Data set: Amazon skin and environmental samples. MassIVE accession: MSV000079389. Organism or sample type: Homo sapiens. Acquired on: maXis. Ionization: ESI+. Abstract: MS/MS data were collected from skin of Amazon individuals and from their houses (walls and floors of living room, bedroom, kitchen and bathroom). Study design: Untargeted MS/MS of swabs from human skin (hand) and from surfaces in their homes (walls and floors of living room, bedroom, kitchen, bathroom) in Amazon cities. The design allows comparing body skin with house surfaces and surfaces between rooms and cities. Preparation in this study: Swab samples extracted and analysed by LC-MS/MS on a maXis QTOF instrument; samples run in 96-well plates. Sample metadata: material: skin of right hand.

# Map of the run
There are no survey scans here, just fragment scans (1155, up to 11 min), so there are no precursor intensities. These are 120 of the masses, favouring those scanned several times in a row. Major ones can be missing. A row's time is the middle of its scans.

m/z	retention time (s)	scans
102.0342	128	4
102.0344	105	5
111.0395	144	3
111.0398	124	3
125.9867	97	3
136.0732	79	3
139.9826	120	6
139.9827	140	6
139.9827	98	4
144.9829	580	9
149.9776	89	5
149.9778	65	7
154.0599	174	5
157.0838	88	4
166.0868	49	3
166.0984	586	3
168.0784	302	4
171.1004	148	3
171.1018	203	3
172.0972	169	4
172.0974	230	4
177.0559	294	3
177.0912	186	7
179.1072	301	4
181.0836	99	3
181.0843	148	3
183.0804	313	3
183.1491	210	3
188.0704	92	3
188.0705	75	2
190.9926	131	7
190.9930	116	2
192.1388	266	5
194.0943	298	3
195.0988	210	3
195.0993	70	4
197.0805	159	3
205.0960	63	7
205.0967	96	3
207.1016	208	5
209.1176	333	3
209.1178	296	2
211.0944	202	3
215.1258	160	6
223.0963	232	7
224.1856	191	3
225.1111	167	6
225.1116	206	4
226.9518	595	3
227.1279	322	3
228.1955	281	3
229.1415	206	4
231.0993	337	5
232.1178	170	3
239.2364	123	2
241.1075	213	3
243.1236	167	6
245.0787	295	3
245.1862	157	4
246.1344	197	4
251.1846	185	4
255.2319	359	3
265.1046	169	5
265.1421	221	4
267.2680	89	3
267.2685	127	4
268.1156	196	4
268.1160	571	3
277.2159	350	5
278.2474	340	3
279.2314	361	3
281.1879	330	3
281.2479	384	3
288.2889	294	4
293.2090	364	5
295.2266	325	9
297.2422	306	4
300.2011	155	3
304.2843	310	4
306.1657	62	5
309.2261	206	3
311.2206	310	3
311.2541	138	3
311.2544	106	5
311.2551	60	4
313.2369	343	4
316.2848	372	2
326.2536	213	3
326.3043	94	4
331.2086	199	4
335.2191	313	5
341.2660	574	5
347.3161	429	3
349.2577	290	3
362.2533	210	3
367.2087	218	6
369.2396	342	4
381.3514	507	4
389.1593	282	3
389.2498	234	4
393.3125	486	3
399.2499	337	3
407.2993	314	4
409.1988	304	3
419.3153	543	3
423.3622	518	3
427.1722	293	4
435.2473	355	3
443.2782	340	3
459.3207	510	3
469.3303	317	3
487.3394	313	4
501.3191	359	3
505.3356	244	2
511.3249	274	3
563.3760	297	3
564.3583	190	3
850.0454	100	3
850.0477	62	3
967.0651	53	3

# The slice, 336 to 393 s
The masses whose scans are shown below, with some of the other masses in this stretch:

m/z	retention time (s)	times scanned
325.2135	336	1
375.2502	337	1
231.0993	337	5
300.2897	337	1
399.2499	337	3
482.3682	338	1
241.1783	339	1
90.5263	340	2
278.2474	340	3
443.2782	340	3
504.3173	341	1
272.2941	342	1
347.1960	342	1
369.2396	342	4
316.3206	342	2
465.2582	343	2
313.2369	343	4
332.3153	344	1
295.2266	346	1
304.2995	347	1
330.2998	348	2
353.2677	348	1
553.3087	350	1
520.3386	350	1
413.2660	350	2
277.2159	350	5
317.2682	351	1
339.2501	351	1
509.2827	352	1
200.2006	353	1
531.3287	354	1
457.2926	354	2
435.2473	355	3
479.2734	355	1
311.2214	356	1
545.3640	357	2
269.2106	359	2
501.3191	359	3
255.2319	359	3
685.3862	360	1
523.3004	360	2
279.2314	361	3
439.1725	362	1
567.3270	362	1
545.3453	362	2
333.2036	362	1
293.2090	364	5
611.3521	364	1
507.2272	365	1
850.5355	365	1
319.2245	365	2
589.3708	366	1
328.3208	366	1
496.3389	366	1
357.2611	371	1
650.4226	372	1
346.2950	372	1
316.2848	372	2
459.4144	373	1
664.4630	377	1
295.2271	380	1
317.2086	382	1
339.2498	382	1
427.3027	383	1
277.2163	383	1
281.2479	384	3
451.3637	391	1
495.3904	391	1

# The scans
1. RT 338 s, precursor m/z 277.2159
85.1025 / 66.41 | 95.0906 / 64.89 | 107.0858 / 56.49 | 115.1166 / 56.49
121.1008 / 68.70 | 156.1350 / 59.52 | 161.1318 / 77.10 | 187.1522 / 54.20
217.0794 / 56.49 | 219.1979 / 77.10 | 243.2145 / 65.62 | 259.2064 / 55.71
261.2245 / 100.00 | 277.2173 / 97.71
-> Tentative composition C18H29O2+. Much of the strong signal is not assigned to this ion.

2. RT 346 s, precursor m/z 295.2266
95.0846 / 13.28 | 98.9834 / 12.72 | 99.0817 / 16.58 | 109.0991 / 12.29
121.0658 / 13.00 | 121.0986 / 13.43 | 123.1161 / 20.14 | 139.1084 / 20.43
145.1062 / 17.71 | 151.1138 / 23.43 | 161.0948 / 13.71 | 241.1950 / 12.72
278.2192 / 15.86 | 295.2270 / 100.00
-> Tentative composition C18H31O3+.

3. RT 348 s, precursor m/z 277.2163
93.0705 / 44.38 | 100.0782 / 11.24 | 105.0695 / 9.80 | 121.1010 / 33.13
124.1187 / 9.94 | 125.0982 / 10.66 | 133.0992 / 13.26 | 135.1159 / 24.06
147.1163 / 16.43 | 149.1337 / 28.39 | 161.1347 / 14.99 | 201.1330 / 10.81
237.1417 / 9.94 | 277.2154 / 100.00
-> Ion formula C18H29O2+; adduct and structure open.

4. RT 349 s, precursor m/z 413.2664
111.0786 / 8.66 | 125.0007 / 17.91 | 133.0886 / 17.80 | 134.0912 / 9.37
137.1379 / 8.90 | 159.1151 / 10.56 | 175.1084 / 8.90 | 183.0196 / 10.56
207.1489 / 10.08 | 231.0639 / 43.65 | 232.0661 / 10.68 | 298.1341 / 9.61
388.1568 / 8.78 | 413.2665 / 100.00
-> Tentative composition C24H38NaO4+.

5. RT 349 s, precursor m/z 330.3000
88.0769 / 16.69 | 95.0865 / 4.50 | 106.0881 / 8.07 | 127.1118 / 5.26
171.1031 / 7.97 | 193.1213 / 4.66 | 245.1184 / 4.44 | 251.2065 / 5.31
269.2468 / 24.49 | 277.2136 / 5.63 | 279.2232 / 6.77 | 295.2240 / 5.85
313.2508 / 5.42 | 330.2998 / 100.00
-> Tentative composition C19H40NO3+.

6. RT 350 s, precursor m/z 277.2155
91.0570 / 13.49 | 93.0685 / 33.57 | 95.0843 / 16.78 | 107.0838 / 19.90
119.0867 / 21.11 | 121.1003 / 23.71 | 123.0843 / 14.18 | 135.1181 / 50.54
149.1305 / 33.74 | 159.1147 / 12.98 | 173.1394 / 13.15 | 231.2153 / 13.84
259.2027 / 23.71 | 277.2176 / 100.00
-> Ion formula C18H29O2+; adduct and structure open. A better scan would help confirm this.

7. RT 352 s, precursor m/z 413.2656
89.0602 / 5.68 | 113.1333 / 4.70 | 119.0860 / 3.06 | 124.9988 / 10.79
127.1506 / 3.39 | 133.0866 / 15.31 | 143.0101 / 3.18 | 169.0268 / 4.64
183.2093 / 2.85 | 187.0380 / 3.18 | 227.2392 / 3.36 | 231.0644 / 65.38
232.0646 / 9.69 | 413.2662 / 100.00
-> C19H42O7P+; most likely C19H41O7P as [M+H]+. No structure assigned. Estimated probability 0.91.
Structure candidates for C19H41O7P [M+H]+, most likely first: 2-[2-(2-tridecoxyethoxy)ethoxy]ethyl dihydrogen phosphate, CCCCCCCCCCCCCOCCOCCOCCOP(=O)(O)O (0.37); CC(C)CCCCCCCCCCOCCOCCOCCOP(=O)(O)O (0.23); CCCCCCCCCCCCCOP(=O)(O)OCCOCCOCCO (0.03); none of these (0.37)
Peak assignments: 413.2662 C19H42O7P+ (precursor); 231.0644 C6H16O7P+; 169.0268 C4H10O5P+; 143.0101 C2H8O5P+; 133.0866 C6H13O3+; 124.9988 C2H6O4P+; 119.0860 C9H11+; 113.1333 C8H17+; 89.0602 C4H9O2+

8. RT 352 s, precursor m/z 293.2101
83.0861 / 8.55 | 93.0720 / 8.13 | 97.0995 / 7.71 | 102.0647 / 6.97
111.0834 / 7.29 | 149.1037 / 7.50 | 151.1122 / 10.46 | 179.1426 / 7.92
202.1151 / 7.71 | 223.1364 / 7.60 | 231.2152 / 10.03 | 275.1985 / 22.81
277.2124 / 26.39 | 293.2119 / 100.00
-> Ion formula C18H29O3+; adduct and structure open. A better scan would help confirm this.

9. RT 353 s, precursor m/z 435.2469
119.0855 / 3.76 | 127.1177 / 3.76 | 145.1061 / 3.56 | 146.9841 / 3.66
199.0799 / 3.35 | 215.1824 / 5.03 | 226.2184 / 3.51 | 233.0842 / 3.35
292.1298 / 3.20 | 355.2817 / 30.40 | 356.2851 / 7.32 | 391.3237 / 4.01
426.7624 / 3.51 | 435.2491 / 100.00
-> Comes out with scan 7, and together they fit one molecule, C19H41O7P, as [M+H]+ there and [M+Na]+ here. The ion is then C19H41NaO7P+.

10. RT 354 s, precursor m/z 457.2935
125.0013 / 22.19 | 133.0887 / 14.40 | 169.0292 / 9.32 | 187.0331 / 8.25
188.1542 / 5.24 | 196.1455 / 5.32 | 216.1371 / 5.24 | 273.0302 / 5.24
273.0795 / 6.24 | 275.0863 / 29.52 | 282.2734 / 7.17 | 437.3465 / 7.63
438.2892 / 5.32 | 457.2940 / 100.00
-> Unassigned.

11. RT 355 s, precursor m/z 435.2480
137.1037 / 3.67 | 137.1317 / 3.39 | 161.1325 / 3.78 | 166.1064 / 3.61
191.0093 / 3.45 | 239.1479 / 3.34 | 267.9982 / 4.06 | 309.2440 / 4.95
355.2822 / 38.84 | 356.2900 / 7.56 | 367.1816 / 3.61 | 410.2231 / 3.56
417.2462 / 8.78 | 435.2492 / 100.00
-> Appears at about the same time as scan 7, and together they fit one molecule, C19H41O7P, as [M+H]+ there and [M+Na]+ here. So this ion is probably C19H41NaO7P+.
Peak assignments: 435.2492 C19H41NaO7P+ (precursor); 355.2822 C19H40NaO4+ (HPO3 lost); 161.1325 C12H17+; 137.1317 C10H17+

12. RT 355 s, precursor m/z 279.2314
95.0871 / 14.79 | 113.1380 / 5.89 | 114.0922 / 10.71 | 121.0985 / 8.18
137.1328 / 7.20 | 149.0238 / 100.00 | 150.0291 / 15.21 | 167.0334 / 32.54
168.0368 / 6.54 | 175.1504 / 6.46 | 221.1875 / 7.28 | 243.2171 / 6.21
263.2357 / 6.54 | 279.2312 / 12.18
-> Ion formula C18H31O2+; adduct and structure open. A better scan would help confirm this. Much of the strong signal is not assigned to this ion.

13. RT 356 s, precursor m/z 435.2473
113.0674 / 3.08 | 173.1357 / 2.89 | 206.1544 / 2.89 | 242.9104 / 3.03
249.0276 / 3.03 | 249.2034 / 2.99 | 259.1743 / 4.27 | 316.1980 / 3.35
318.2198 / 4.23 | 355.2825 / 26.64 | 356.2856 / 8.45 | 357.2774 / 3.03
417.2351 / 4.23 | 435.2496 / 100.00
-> Elutes with scan 7, and together they fit one molecule, C19H41O7P, as [M+H]+ there and [M+Na]+ here. Going by this scan only: Mass differences fit H2O to 417.2351.

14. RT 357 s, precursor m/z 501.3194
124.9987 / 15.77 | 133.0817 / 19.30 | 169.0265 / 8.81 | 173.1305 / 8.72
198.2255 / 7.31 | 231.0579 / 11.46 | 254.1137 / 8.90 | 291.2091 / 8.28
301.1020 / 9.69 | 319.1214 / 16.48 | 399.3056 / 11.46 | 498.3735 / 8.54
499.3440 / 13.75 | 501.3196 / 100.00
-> Tentative composition C23H50O9P+. Another ion of the same compound would help confirm this.

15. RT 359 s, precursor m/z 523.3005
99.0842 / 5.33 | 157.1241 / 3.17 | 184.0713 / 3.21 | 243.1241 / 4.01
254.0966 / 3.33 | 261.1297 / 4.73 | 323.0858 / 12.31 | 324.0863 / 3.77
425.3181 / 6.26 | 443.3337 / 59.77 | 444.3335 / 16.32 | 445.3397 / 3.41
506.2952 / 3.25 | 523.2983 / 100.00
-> C23H49NaO9P+; most likely C23H49O9P as [M+Na]+. No structure assigned. A better scan would help confirm this. Estimated probability 0.78.
Structure candidates for C23H49O9P [M+Na]+, most likely first: CCCCCCCCCCCCCOCCOCCOCCOCCOCCOP(=O)(O)O (0.23); CC(C)CCCCCCCCCCOCCOCCOCCOCCOCCOP(=O)(O)O (in silico) (0.04); none of these (0.73)
Peak assignments: 523.2983 C23H49NaO9P+ (precursor); 443.3337 C23H48NaO6+ (HPO3 lost); 323.0858 C10H21NaO8P+; 261.1297 C10H22NaO6+; 243.1241 C12H19O5+

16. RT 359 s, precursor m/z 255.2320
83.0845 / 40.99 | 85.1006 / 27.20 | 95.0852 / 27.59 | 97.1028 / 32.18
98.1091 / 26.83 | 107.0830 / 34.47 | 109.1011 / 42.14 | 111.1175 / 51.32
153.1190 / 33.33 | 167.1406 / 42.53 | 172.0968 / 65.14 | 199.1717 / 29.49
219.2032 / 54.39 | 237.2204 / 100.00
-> Ion formula C16H31O2+; adduct and structure open. Much of the strong signal is not assigned to this ion.

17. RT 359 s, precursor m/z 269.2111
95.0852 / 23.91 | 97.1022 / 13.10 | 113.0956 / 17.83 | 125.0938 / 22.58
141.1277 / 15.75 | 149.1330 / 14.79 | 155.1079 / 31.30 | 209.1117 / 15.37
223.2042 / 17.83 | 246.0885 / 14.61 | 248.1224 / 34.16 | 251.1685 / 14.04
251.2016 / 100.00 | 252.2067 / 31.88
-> Ion formula C16H29O3+; adduct and structure open.

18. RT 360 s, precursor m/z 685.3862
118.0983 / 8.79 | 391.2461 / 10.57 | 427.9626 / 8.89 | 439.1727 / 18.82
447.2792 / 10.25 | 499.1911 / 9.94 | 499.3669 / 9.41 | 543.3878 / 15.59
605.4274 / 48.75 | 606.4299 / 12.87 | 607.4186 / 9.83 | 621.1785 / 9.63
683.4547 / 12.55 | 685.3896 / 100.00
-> Mass differences fit SO3 to 605.4274. Small ions: 118.0983 C4H12N3O+.

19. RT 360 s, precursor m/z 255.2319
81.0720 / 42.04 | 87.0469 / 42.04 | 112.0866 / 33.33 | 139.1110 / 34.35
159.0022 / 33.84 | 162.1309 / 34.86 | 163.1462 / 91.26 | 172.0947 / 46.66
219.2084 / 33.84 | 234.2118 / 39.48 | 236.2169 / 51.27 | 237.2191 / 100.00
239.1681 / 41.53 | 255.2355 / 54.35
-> No annotation.

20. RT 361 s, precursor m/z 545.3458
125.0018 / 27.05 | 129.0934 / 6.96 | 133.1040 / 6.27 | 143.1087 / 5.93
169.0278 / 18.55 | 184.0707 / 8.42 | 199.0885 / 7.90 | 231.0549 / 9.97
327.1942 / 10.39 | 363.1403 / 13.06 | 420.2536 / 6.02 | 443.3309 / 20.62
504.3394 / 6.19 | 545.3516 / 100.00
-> Unassigned.

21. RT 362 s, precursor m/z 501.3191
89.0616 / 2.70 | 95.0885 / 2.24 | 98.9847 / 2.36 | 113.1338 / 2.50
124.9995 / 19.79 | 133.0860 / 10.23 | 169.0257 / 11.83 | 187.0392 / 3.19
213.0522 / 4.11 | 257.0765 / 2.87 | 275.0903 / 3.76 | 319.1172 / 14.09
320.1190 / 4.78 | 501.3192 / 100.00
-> Appears at about the same time as scan 15, and the two masses fit one molecule, C23H49O9P, as [M+Na]+ there and [M+H]+ here. That would make the ion C23H50O9P+.
Peak assignments: 501.3192 C23H50O9P+ (precursor); 319.1172 C10H24O9P+; 213.0522 C6H14O6P+; 169.0257 C4H10O5P+; 133.0860 C6H13O3+; 124.9995 C2H6O4P+; 98.9847 H4O4P+

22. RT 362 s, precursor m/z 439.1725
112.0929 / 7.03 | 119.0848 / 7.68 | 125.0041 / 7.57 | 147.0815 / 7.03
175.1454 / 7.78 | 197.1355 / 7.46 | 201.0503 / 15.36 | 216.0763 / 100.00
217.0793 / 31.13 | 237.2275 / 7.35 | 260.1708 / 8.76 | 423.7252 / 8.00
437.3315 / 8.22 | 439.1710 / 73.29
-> C23H28NaO7+; most likely C23H28O7 as [M+Na]+. No structure assigned. Estimated probability 0.82.
Structure candidates for C23H28O7 [M+Na]+, most likely first: C=CCc1cc(OC)c(OC(C)C(O)c2ccc(OC(C)=O)c(OC)c2)c(OC)c1 (in silico) (0.13); C=CCc1cc(OC)c(OC(C)C(=O)c2cc(OC)c(OC)c(OC)c2)c(OC)c1 (0.06); CC=Cc1cc(OC)c(OC(C)C(=O)c2cc(OC)c(OC)c(OC)c2)c(OC)c1 (0.06); none of these (0.75)
Peak assignments: 439.1710 C23H28NaO7+ (precursor); 216.0763 C11H13NaO3+•; 147.0815 C10H11O+; 119.0848 C9H11+

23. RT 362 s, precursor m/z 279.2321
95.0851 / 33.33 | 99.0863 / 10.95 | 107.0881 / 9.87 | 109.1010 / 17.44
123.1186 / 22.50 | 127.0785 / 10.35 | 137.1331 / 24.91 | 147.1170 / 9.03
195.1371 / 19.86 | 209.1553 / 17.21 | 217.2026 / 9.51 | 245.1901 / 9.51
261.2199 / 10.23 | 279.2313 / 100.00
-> Ion formula C18H31O2+; adduct and structure open.

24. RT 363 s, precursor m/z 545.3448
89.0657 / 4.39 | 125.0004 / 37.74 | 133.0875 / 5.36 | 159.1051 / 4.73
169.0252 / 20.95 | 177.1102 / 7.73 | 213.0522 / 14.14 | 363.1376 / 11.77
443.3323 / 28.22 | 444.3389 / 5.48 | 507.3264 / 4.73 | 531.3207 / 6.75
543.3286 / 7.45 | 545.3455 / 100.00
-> Not annotated.

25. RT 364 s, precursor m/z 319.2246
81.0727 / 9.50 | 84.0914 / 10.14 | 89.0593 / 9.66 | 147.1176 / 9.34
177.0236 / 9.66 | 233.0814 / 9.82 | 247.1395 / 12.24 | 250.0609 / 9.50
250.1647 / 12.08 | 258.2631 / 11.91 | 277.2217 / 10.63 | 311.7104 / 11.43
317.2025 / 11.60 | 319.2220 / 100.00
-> Ion formula C18H32NaO3+; adduct and structure open. Another ion of the same compound would help confirm this.

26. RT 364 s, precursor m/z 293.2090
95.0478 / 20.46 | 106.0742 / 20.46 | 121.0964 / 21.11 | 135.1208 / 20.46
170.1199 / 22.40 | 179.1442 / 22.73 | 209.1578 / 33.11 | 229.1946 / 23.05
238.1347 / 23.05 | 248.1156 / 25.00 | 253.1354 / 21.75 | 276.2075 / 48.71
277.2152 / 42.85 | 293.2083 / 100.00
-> Ion formula C16H30NaO3+; adduct and structure open. Another ion of the same compound would help confirm this. Much of the strong signal is not assigned to this ion.

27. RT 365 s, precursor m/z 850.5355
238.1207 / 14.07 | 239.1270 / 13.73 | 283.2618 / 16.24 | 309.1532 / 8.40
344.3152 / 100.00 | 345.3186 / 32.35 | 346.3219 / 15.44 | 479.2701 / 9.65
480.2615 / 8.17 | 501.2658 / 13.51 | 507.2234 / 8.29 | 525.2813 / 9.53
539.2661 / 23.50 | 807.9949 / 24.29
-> No annotation.

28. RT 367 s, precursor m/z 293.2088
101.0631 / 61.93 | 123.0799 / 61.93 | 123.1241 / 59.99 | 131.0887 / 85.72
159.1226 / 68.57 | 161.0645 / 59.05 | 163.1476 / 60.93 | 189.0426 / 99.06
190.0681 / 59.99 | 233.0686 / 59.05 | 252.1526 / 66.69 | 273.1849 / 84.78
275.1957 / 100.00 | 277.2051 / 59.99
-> Ion formula C16H30NaO3+; adduct and structure open. Another ion of the same compound would help confirm this. Much of the strong signal is not assigned to this ion.

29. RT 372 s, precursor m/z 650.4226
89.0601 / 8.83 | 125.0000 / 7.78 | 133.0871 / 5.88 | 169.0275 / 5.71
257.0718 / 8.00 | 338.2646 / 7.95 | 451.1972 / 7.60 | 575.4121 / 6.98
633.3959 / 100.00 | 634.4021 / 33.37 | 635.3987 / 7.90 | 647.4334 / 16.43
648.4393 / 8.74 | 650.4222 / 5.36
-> Mass differences fit NH3 to 633.3959. Small ions: 89.0601 C4H9O2+.

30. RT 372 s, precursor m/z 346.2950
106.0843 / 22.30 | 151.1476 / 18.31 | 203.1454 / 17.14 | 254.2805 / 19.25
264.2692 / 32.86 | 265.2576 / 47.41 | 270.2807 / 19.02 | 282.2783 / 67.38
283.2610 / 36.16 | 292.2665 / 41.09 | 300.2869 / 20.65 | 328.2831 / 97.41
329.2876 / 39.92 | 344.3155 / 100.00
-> Tentative composition C19H40NO4+. Much of the strong signal is not assigned to this ion.

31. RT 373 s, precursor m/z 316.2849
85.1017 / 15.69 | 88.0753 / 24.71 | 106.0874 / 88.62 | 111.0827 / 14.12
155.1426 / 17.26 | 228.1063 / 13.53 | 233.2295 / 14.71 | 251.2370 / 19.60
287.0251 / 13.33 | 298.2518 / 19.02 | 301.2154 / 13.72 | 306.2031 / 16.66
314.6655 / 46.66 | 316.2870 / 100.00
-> Tentative composition C18H38NO3+.

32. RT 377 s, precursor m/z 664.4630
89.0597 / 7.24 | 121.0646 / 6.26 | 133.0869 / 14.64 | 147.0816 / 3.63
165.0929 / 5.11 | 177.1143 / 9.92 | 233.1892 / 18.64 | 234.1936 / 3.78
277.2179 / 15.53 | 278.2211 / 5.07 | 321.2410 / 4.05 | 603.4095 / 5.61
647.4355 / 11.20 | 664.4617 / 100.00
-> Ion formula C34H66NO11+; adduct and structure open. Estimated probability 0.99. Likely class: Benzene and substituted derivatives.
Peak assignments: 664.4617 C34H66NO11+ (precursor); 647.4355 C34H63O11+ (NH3 lost); 603.4095 C32H59O10+ (C2H7NO lost); 321.2410 C20H33O3+; 277.2179 C18H29O2+; 233.1892 C16H25O+; 177.1143 C11H15NO+•; 133.0869 C6H13O3+; 121.0646 C8H9O+; 89.0597 C4H9O2+

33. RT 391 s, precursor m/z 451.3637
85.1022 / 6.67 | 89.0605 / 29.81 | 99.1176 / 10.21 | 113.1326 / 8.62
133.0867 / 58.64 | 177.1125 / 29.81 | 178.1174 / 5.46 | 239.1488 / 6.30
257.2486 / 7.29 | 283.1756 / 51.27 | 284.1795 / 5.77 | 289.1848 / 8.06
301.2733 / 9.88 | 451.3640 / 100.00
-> Level 3: related to the [M+H]+ ion of Laureth-5, CCCCCCCCCCCCOCCOCCOCCOCCOCCO, with +C2H4O (+44.0262 Da). Ion C24H51O7+, neutral C24H50O7. The scaffold is a hypothesis.
Peak assignments: 451.3640 C24H51O7+ (precursor); 283.1756 C12H27O7+; 239.1488 C10H23O6+; 113.1326 C8H17+; 99.1176 C7H15+; 85.1022 C6H13+

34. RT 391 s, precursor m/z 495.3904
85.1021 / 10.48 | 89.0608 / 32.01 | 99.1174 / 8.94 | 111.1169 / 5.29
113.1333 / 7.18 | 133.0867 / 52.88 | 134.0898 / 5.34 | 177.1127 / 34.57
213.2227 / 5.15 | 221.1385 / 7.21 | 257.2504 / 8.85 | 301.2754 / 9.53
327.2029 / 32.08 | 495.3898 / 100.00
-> C26H55O8+; most likely C26H54O8 as [M+H]+. No structure assigned. Estimated probability 0.97. Likely class: Organooxygen compounds.
Structure candidates for C26H54O8 [M+H]+, most likely first: Dodecylheptaglycol, CCCCCCCCCCCCOCCOCCOCCOCCOCCOCCOCCO (0.48); none of these (0.52)
Peak assignments: 495.3898 C26H55O8+ (precursor); 327.2029 C14H31O8+; 301.2754 C18H37O3+; 221.1385 C10H21O5+; 177.1127 C8H17O4+; 133.0867 C6H13O3+; 113.1333 C8H17+; 111.1169 C8H15+; 99.1174 C7H15+; 85.1021 C6H13+

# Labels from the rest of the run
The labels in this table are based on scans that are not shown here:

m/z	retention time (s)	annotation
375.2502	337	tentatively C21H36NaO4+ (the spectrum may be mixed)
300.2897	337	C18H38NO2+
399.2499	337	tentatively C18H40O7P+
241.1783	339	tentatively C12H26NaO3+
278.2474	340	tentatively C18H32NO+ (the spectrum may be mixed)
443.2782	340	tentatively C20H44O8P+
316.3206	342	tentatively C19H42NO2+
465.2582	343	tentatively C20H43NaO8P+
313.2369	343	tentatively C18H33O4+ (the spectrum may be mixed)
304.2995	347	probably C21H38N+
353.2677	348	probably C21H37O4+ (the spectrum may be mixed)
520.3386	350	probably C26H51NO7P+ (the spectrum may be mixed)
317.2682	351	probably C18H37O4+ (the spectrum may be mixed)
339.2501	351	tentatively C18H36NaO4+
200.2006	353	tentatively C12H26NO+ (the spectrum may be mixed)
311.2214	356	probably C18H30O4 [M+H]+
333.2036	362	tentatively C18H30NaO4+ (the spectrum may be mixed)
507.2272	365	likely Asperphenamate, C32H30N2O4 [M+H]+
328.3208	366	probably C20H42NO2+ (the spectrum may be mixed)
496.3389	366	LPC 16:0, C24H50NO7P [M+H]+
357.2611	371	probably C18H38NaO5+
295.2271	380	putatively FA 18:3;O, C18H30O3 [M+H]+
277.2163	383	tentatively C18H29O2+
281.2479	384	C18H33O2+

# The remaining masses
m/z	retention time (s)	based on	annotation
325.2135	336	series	probably a PEG-type polymer or detergent, in a series with steps of C2H4O
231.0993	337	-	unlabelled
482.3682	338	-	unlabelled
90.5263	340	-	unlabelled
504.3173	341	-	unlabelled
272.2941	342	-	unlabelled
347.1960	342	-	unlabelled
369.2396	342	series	probably a PEG-type polymer or detergent, in a series with steps of C2H4O
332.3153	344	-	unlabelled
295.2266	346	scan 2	tentatively C18H31O3+
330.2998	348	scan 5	tentatively C19H40NO3+
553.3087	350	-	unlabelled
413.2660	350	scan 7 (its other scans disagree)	probably C19H41O7P [M+H]+, in a PEG-type series, so probably a contaminant
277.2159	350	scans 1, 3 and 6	tentatively C18H29O2+ (the spectrum may be mixed)
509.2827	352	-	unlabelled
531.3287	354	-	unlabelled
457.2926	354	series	probably a PEG-type polymer or detergent, in a series with steps of C2H4O
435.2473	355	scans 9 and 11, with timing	probably [M+Na]+ of the molecule that gives 413.2660 (C19H41O7P), in a PEG-type series, so probably a contaminant
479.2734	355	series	probably a PEG-type polymer or detergent, in a series with steps of C2H4O
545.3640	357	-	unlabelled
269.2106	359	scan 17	probably C16H29O3+
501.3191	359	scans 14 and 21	probably C23H49O9P [M+H]+, in a PEG-type series, so probably a contaminant
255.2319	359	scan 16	probably C16H31O2+ (the spectrum may be mixed)
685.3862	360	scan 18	unlabelled
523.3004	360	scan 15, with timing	probably [M+Na]+ of the molecule that gives 501.3191 (C23H49O9P), in a PEG-type series, so probably a contaminant
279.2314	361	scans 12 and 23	probably C18H31O2+ (the spectrum may be mixed)
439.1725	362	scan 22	probably C23H28O7 [M+Na]+
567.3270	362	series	probably a PEG-type polymer or detergent, in a series with steps of C2H4O
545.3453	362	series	probably a PEG-type polymer or detergent, in a series with steps of C2H4O
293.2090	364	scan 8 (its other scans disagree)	probably C18H29O3+
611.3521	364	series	probably a PEG-type polymer or detergent, in a series with steps of C2H4O
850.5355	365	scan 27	unlabelled
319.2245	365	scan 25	probably C18H32NaO3+
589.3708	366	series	probably a PEG-type polymer or detergent, in a series with steps of C2H4O
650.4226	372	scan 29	unlabelled
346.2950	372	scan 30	tentatively C19H40NO4+ (the spectrum may be mixed)
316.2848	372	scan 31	tentatively C18H38NO3+
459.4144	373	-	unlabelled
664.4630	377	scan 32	C34H66NO11+
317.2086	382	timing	probably [M+Na]+ of the molecule that gives 295.2271 (putatively FA 18:3;O)
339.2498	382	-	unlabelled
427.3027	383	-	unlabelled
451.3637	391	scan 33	probably C24H50O7 [M+H]+
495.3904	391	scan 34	probably C26H54O8 [M+H]+

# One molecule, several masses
- At 350 s, 2 masses probably come from one molecule, C19H41O7P, in a PEG-type series, so probably a contaminant: 413.2660 [M+H]+ and 435.2473 [M+Na]+.
- At 359 s, 2 masses probably come from one molecule, C23H49O9P, in a PEG-type series, so probably a contaminant: 501.3191 [M+H]+ and 523.3004 [M+Na]+.
- At 380 s, 2 masses probably come from one molecule, putatively FA 18:3;O (C18H30O3): 295.2271 [M+H]+ and 317.2086 [M+Na]+.